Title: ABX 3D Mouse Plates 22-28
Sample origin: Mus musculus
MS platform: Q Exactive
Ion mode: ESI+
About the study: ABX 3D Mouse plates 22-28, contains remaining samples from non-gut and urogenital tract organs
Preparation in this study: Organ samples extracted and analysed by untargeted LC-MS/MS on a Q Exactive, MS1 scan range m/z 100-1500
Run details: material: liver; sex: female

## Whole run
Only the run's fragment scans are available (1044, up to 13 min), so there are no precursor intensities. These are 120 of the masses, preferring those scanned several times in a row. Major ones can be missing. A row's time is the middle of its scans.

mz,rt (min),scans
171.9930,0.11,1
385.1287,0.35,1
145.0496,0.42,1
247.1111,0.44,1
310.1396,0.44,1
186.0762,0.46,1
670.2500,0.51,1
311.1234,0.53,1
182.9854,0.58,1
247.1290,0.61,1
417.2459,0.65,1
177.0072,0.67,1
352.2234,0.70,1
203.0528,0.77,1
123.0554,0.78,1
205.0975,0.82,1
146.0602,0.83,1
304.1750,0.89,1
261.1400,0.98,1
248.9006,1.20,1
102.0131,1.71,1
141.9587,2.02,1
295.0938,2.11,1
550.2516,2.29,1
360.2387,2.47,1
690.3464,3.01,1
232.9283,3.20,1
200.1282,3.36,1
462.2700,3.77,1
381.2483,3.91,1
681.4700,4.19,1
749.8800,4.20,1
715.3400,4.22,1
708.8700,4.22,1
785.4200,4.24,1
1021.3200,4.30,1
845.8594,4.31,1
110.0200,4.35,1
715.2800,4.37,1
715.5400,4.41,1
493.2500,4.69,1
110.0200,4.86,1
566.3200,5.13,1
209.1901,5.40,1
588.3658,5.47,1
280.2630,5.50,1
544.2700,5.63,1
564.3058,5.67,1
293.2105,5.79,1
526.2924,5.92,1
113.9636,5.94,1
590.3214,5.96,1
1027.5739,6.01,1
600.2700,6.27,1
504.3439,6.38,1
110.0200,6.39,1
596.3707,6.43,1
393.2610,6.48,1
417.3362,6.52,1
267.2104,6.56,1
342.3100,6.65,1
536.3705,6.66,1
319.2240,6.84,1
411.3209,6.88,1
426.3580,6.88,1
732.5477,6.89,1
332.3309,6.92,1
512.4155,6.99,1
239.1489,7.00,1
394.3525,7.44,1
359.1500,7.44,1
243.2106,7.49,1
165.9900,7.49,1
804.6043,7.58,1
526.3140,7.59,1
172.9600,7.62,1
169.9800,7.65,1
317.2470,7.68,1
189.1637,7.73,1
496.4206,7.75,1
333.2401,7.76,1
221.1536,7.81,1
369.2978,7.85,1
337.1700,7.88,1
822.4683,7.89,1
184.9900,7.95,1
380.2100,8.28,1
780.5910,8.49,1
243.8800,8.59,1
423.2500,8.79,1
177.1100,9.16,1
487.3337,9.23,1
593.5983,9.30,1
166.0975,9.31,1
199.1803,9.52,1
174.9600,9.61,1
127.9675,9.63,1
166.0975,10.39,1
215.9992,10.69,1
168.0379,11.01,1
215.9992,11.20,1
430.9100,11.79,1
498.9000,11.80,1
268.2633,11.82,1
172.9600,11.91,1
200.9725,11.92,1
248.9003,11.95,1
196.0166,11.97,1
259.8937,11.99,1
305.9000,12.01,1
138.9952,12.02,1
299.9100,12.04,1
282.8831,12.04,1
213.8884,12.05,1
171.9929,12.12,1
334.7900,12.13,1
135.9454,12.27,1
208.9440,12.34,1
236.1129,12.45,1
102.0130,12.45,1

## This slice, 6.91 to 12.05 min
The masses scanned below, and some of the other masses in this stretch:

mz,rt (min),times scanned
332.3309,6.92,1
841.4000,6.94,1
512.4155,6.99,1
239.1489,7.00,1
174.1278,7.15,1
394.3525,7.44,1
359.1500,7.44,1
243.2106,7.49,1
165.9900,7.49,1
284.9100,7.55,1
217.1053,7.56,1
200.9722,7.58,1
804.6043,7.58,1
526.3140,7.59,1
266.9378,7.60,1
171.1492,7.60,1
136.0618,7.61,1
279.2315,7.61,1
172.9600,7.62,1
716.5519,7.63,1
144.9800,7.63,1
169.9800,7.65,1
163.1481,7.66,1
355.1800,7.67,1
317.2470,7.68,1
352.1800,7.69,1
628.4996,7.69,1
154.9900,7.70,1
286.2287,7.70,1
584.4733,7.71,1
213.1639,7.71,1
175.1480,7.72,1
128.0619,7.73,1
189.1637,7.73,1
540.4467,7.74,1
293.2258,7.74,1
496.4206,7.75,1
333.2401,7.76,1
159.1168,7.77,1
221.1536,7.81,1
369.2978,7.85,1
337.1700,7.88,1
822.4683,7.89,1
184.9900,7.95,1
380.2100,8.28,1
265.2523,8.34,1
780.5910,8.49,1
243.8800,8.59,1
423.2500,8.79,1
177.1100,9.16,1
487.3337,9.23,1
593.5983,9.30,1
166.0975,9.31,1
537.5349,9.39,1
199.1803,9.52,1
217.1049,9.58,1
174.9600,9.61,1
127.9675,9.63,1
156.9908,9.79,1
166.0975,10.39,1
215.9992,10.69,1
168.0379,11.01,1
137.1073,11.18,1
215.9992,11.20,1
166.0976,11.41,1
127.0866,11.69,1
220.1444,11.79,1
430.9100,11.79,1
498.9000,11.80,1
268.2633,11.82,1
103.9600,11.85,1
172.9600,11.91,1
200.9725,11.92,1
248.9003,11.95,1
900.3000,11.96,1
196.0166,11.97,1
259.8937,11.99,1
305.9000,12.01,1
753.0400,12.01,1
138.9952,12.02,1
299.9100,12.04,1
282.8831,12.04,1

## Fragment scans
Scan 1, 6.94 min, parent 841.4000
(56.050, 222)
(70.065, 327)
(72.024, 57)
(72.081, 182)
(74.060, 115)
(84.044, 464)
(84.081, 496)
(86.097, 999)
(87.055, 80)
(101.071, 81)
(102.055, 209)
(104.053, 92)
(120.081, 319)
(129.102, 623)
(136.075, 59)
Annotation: Low-mass fragments fit 129.102 C6H13N2O+, 120.081 C8H10N+, 102.055 C4H8NO2+, 101.071 C4H9N2O+, 87.055 C3H7N2O+, 86.097 C5H12N+, 84.081 C5H10N+, 84.044 C4H6NO+, 74.060 C3H8NO+, 72.081 C4H10N+, 70.065 C4H8N+, 56.050 C3H6N+.

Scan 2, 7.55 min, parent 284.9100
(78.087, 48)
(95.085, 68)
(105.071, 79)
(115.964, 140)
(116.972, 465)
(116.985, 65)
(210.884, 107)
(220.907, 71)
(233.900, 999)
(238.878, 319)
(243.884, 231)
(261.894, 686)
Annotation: Reads as inorganic or metal-containing ion.

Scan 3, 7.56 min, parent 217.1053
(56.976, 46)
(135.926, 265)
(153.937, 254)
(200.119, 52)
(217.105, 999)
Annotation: Reads as inorganic or metal-containing ion. This scan alone may not settle the call.

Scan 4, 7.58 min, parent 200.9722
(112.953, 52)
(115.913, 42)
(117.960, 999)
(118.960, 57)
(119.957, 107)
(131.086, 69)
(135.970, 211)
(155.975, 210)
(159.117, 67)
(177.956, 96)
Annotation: Reads as inorganic or metal-containing ion.

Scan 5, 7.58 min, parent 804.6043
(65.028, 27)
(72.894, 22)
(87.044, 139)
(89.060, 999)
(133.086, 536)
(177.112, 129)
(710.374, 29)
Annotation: Low-mass fragments fit 133.086 C6H13O3+, 89.060 C4H9O2+, 87.044 C4H7O2+.

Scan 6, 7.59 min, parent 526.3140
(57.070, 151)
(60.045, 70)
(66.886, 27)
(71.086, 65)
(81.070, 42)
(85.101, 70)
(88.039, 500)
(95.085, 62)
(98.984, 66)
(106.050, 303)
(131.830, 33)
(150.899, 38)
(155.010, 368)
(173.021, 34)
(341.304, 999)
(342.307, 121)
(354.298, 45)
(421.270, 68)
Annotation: A weak lead: LPS 18:0, C24H48NO9P, [M+H]+.
Peak assignments:
  421.270: C21H42O6P+ (C3H7NO3 lost)
  341.304: C21H41O3+ (C3H8NO6P lost)
  155.010: C3H8O5P+
  106.050: C3H8NO3+
  98.984: H4O4P+
  95.085: C7H11+
  88.039: C3H6NO2+
  85.101: C6H13+
  81.070: C6H9+
  71.086: C5H11+
  60.045: C2H6NO+
  57.070: C4H9+

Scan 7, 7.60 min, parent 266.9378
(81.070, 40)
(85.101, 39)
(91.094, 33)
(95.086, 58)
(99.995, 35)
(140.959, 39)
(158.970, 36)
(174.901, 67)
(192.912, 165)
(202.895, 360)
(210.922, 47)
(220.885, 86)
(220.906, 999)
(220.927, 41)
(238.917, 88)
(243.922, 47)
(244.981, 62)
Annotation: Reads as inorganic or metal-containing ion.

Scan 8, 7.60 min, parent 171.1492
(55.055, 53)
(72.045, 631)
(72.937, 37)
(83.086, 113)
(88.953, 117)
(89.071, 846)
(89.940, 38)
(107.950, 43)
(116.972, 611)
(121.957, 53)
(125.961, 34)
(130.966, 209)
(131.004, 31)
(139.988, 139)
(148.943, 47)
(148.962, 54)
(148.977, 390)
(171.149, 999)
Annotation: Likely formula C9H18N2O ([M+H]+, ion C9H19N2O+). This scan alone may not settle the call.
Peak assignments:
  171.149: C9H19N2O+ precursor
  89.071: C3H9N2O+ (C6H10 lost)
  83.086: C6H11+ (C3H8N2O lost)
  72.045: C3H6NO+ (C6H13N lost)
  55.055: C4H7+ (C5H12N2O lost)
Ranked candidates for C9H18N2O [M+H]+:
  3-Cyclohexyl-1,1-dimethylurea, CN(C)C(=O)NC1CCCCC1 42%
  not listed 58%

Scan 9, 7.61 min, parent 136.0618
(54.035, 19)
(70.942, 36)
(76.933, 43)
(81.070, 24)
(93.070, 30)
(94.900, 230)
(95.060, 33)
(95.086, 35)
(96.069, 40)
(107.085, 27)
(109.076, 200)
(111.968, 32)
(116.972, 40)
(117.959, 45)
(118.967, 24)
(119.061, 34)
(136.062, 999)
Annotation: Best ion formula, uncertain: C5H6N5+. This spectrum alone may not be enough to confirm it.

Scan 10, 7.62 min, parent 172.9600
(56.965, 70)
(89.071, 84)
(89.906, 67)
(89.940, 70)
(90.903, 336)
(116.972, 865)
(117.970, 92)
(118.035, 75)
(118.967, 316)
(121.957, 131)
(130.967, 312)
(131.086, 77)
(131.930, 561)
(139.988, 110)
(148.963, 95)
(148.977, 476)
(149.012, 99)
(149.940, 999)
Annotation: Reads as inorganic or metal-containing ion.

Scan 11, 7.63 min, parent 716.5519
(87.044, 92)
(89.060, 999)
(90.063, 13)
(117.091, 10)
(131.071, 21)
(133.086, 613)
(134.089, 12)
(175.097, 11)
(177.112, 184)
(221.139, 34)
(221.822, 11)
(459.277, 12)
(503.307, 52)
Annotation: Likely formula C36H74O12 ([M+NH4]+, ion C36H78NO12+).
Peak assignments:
  503.307: C22H47O12+
  177.112: C8H17O4+
  133.086: C6H13O3+
  89.060: C4H9O2+
  87.044: C4H7O2+
Ranked candidates for C36H74O12 [M+NH4]+:
  CCCCCCCCCCCCCCOCCOCCOCCOCCOCCOCCOCCOCCOCCOCCOCCO 46%
  not listed 54%

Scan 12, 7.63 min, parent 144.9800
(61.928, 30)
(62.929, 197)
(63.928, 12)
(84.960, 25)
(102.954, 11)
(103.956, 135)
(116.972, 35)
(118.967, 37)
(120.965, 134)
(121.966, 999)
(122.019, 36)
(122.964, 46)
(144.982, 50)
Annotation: Reads as inorganic or metal-containing ion.

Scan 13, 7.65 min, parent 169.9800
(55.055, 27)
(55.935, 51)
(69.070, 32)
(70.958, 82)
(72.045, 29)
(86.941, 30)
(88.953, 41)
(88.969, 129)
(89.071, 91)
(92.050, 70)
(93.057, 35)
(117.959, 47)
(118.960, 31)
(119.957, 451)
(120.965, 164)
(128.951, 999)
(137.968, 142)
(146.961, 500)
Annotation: Reads as inorganic or metal-containing ion.

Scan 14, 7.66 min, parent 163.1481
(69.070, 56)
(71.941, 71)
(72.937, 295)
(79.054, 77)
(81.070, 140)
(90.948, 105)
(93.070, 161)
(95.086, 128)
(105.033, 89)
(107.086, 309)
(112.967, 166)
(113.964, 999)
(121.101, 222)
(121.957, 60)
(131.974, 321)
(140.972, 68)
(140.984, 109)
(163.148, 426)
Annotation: Composition C12H19+; not identified further. This scan alone may not settle the call. Much of the strong signal is not assigned to this ion.

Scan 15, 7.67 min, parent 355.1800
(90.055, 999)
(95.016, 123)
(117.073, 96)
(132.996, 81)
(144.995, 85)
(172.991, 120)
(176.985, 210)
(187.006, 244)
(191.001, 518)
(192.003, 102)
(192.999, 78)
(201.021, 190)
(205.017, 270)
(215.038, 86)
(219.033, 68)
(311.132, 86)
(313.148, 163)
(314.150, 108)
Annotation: Low-mass fragments fit 90.055 C3H8NO2+.

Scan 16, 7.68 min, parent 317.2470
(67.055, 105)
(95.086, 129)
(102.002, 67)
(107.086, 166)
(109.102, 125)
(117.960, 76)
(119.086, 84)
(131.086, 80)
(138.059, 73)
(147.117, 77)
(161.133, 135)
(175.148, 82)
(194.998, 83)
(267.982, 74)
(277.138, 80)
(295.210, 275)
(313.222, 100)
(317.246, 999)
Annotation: Best ion formula, uncertain: C21H33O2+.
Peak assignments:
  317.246: C21H33O2+ precursor
  175.148: C13H19+ (C8H14O2 lost)
  161.133: C12H17+ (C9H16O2 lost)
  147.117: C11H15+ (C10H18O2 lost)
  131.086: C10H11+ (C11H22O2 lost)
  119.086: C9H11+ (C12H22O2 lost)
  109.102: C8H13+
  107.086: C8H11+
  95.086: C7H11+
  67.055: C5H7+
Ranked candidates for C21H32O2 [M+H]+:
  CC12CCCCC1CCC1C2=CCC2(C)C1CCC21OCCO1 10%
  Clathric Acid, C=C1CCC2C(C)(C=CC=C(C)C)CCCC2(C)C1CC(=O)O 6%
  Methyl isopimarate, C=CC1(C)CCC2C(=CCC3C(C)(C(=O)OC)CCCC23C)C1 4%
  not listed 80%

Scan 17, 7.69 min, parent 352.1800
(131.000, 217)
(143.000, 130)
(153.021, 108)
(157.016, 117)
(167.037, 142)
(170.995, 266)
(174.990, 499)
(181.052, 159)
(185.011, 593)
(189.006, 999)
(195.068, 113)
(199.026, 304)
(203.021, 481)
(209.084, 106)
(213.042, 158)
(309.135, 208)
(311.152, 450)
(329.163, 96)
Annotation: Reads as metal adduct ion.

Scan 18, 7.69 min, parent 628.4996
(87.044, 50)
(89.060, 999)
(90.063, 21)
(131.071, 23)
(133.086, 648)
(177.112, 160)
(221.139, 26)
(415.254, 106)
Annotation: Tentatively CCCCCCCCCCCCCCOCCOCCOCCOCCOCCOCCOCCOCCOCCO or a related isomer (C32H66O10, [M+NH4]+).
Peak assignments:
  415.254: C18H39O10+
  177.112: C8H17O4+
  133.086: C6H13O3+
  89.060: C4H9O2+
  87.044: C4H7O2+

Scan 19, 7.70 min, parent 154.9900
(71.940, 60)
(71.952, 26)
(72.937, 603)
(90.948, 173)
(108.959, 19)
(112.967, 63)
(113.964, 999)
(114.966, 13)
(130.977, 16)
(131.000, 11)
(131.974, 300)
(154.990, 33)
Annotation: Reads as inorganic or metal-containing ion.

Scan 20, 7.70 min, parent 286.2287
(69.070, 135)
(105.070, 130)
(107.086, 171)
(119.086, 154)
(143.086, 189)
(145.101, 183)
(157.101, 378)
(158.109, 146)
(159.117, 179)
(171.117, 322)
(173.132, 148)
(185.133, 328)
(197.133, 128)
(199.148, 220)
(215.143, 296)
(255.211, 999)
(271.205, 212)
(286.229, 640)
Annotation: Low-mass fragments fit 173.132 C13H17+, 171.117 C13H15+, 159.117 C12H15+, 157.101 C12H13+, 145.101 C11H13+, 143.086 C11H11+, 119.086 C9H11+, 107.086 C8H11+, 105.070 C8H9+, 69.070 C5H9+.

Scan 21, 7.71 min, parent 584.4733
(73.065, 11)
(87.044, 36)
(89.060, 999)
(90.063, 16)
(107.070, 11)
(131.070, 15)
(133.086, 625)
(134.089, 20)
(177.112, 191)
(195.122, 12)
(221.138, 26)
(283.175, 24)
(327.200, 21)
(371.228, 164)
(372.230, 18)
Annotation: Tentatively CCCCCCCCCCCCCCOCCOCCOCCOCCOCCOCCOCCOCCO or a related isomer (C30H62O9, [M+NH4]+).
Peak assignments:
  371.228: C16H35O9+
  177.112: C8H17O4+
  133.086: C6H13O3+
  89.060: C4H9O2+

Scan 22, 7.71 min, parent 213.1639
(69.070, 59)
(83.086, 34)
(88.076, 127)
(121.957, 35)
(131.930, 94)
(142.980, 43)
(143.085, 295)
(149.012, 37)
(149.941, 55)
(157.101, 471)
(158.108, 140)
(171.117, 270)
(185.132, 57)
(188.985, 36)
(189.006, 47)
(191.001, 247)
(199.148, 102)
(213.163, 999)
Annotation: Best ion formula, uncertain: C16H21+.
Peak assignments:
  213.163: C16H21+ precursor
  199.148: C15H19+ (CH2 lost)
  185.132: C14H17+ (C2H4 lost)
  171.117: C13H15+ (C3H6 lost)
  158.108: C12H14+•
  157.101: C12H13+ (C4H8 lost)
  143.085: C11H11+ (C5H10 lost)
  83.086: C6H11+ (C10H10 lost)
  69.070: C5H9+ (C11H12 lost)

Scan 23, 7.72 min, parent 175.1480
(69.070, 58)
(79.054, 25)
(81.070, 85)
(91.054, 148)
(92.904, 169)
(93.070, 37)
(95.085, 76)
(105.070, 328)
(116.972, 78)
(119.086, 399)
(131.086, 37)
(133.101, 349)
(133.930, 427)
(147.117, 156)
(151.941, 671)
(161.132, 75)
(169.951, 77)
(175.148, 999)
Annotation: Composition C13H19+; not identified further.
Peak assignments:
  175.148: C13H19+ precursor
  161.132: C12H17+ (CH2 lost)
  147.117: C11H15+ (C2H4 lost)
  133.101: C10H13+ (C3H6 lost)
  131.086: C10H11+ (C3H8 lost)
  119.086: C9H11+ (C4H8 lost)
  105.070: C8H9+ (C5H10 lost)
  95.085: C7H11+ (C6H8 lost)
  93.070: C7H9+ (C6H10 lost)
  91.054: C7H7+ (C6H12 lost)
  81.070: C6H9+ (C7H10 lost)
  69.070: C5H9+ (C8H10 lost)

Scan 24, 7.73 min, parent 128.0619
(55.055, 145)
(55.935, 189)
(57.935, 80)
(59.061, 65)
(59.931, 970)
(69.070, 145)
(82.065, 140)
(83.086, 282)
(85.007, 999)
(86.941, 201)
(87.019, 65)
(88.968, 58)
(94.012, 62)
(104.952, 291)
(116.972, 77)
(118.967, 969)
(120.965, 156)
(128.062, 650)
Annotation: Reads as inorganic or metal-containing ion. This scan alone may not settle the call.

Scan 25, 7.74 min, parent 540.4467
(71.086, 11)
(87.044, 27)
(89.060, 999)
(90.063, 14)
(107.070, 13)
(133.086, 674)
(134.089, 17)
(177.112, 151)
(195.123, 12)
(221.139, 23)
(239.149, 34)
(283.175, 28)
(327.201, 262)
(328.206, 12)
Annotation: Tentatively CCCCCCCCCCCCCCOCCOCCOCCOCCOCCOCCOCCO or a related isomer (C28H58O8, [M+NH4]+).
Peak assignments:
  327.201: C14H31O8+

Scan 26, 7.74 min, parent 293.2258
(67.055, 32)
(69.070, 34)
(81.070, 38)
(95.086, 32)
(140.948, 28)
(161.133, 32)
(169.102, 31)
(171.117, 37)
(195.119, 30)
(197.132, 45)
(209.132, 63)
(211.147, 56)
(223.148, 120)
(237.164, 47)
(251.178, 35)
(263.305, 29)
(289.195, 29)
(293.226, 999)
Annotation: Best ion formula, uncertain: C22H29+.
Peak assignments:
  293.226: C22H29+ precursor
  237.164: C18H21+ (C4H8 lost)
  223.148: C17H19+ (C5H10 lost)
  209.132: C16H17+ (C6H12 lost)
  197.132: C15H17+ (C7H12 lost)
  171.117: C13H15+ (C9H14 lost)
  169.102: C13H13+ (C9H16 lost)
  161.133: C12H17+ (C10H12 lost)
  95.086: C7H11+ (C15H18 lost)
  81.070: C6H9+
  69.070: C5H9+
  67.055: C5H7+

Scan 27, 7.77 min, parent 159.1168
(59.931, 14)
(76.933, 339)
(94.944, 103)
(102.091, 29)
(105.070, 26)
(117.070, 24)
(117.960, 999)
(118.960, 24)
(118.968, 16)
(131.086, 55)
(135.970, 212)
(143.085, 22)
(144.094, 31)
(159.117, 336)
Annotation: Best ion formula, uncertain: C12H15+. This spectrum alone may not be enough to confirm it. Much of the strong signal is not assigned to this ion.

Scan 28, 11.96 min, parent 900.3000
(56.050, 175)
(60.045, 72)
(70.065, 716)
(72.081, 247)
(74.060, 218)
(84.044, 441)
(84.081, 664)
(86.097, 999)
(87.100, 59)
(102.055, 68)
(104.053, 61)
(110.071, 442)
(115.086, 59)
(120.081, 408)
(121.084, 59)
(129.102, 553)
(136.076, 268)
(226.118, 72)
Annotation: Low-mass fragments fit 136.076 C8H10NO+, 129.102 C6H13N2O+, 120.081 C8H10N+, 115.086 C5H11N2O+, 110.071 C5H8N3+, 102.055 C4H8NO2+, 86.097 C5H12N+, 84.081 C5H10N+, 84.044 C4H6NO+, 74.060 C3H8NO+, 72.081 C4H10N+, 70.065 C4H8N+, 60.045 C2H6NO+, 56.050 C3H6N+.

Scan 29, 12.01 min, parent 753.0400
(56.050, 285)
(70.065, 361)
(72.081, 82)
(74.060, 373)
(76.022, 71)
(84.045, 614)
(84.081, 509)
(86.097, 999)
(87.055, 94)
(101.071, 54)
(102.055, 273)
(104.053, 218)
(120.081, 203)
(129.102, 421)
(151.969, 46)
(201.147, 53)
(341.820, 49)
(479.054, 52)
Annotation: Low-mass fragments fit 129.102 C6H13N2O+, 120.081 C8H10N+, 102.055 C4H8NO2+, 101.071 C4H9N2O+, 87.055 C3H7N2O+, 86.097 C5H12N+, 84.081 C5H10N+, 84.045 C4H6NO+, 74.060 C3H8NO+, 72.081 C4H10N+, 70.065 C4H8N+, 56.050 C3H6N+.

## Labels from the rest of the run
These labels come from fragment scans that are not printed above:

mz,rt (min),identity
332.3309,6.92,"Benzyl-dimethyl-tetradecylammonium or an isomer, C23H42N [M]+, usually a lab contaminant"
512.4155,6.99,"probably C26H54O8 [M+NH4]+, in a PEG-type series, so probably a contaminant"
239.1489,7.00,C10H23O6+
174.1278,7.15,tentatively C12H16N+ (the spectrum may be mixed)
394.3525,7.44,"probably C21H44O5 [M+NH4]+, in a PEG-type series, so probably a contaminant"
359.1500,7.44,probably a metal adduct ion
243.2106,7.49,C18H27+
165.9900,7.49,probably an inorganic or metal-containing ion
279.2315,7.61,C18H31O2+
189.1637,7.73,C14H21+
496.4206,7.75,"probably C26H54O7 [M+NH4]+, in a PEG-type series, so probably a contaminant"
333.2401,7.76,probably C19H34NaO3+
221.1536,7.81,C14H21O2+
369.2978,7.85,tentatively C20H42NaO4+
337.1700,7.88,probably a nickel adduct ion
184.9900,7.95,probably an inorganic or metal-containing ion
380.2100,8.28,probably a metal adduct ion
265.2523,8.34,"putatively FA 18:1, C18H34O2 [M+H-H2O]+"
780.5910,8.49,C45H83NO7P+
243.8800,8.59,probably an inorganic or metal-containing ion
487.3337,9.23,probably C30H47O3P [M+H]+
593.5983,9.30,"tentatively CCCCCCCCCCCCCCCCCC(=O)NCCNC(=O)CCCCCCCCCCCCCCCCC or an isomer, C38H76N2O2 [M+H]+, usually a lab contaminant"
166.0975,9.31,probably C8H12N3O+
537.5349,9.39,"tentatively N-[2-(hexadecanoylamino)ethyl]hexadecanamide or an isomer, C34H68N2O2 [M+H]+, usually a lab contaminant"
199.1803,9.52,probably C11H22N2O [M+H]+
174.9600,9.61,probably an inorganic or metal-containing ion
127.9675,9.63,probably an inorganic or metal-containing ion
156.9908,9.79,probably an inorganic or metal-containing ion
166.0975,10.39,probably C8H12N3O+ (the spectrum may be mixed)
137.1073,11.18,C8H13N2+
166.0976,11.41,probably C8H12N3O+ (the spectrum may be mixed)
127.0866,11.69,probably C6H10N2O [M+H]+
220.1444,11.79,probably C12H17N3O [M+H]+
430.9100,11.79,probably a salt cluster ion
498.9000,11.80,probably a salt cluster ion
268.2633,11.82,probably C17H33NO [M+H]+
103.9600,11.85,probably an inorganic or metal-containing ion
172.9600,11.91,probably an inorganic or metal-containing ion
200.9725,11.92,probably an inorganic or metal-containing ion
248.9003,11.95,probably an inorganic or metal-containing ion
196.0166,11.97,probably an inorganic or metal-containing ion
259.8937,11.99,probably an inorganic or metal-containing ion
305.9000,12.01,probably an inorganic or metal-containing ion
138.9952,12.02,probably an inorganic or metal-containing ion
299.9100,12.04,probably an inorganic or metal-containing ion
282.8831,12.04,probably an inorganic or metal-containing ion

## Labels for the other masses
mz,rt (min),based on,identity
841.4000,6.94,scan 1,unknown
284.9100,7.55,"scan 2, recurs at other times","probably an inorganic or metal-containing ion (perhaps background, or a peak's tail)"
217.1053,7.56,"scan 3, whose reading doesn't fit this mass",unknown
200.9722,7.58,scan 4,probably an inorganic or metal-containing ion
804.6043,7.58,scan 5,unknown
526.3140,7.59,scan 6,"tentatively LPS 18:0, C24H48NO9P [M+H]+"
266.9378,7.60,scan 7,probably an inorganic or metal-containing ion
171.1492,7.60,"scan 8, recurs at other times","probably C9H18N2O [M+H]+ (perhaps background, or a peak's tail)"
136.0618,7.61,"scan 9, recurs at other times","tentatively C5H6N5+ (perhaps background, or a peak's tail)"
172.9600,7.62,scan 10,probably an inorganic or metal-containing ion
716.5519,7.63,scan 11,"probably C36H74O12 [M+NH4]+, in a PEG-type series, so probably a contaminant"
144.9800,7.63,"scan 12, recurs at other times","probably an inorganic or metal-containing ion (perhaps background, or a peak's tail)"
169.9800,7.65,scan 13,probably an inorganic or metal-containing ion
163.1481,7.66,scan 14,probably C12H19+ (the spectrum may be mixed)
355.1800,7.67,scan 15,unknown
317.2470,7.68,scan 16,tentatively C21H33O2+
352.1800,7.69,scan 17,probably a metal adduct ion
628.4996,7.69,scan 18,"tentatively CCCCCCCCCCCCCCOCCOCCOCCOCCOCCOCCOCCOCCOCCO or an isomer, C32H66O10 [M+NH4]+, usually a lab contaminant"
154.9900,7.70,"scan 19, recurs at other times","probably an inorganic or metal-containing ion (perhaps background, or a peak's tail)"
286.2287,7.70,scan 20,unknown
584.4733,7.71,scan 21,"tentatively CCCCCCCCCCCCCCOCCOCCOCCOCCOCCOCCOCCOCCO or an isomer, C30H62O9 [M+NH4]+, usually a lab contaminant"
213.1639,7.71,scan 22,tentatively C16H21+
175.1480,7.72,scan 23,C13H19+
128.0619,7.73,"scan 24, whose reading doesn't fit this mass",unknown
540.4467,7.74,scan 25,"tentatively CCCCCCCCCCCCCCOCCOCCOCCOCCOCCOCCOCCO or an isomer, C28H58O8 [M+NH4]+, usually a lab contaminant"
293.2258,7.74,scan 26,tentatively C22H29+
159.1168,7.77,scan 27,tentatively C12H15+ (the spectrum may be mixed)
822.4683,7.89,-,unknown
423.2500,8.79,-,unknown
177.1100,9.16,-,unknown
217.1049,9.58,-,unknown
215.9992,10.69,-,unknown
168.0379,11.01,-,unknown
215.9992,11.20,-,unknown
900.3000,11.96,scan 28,unknown
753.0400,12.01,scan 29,unknown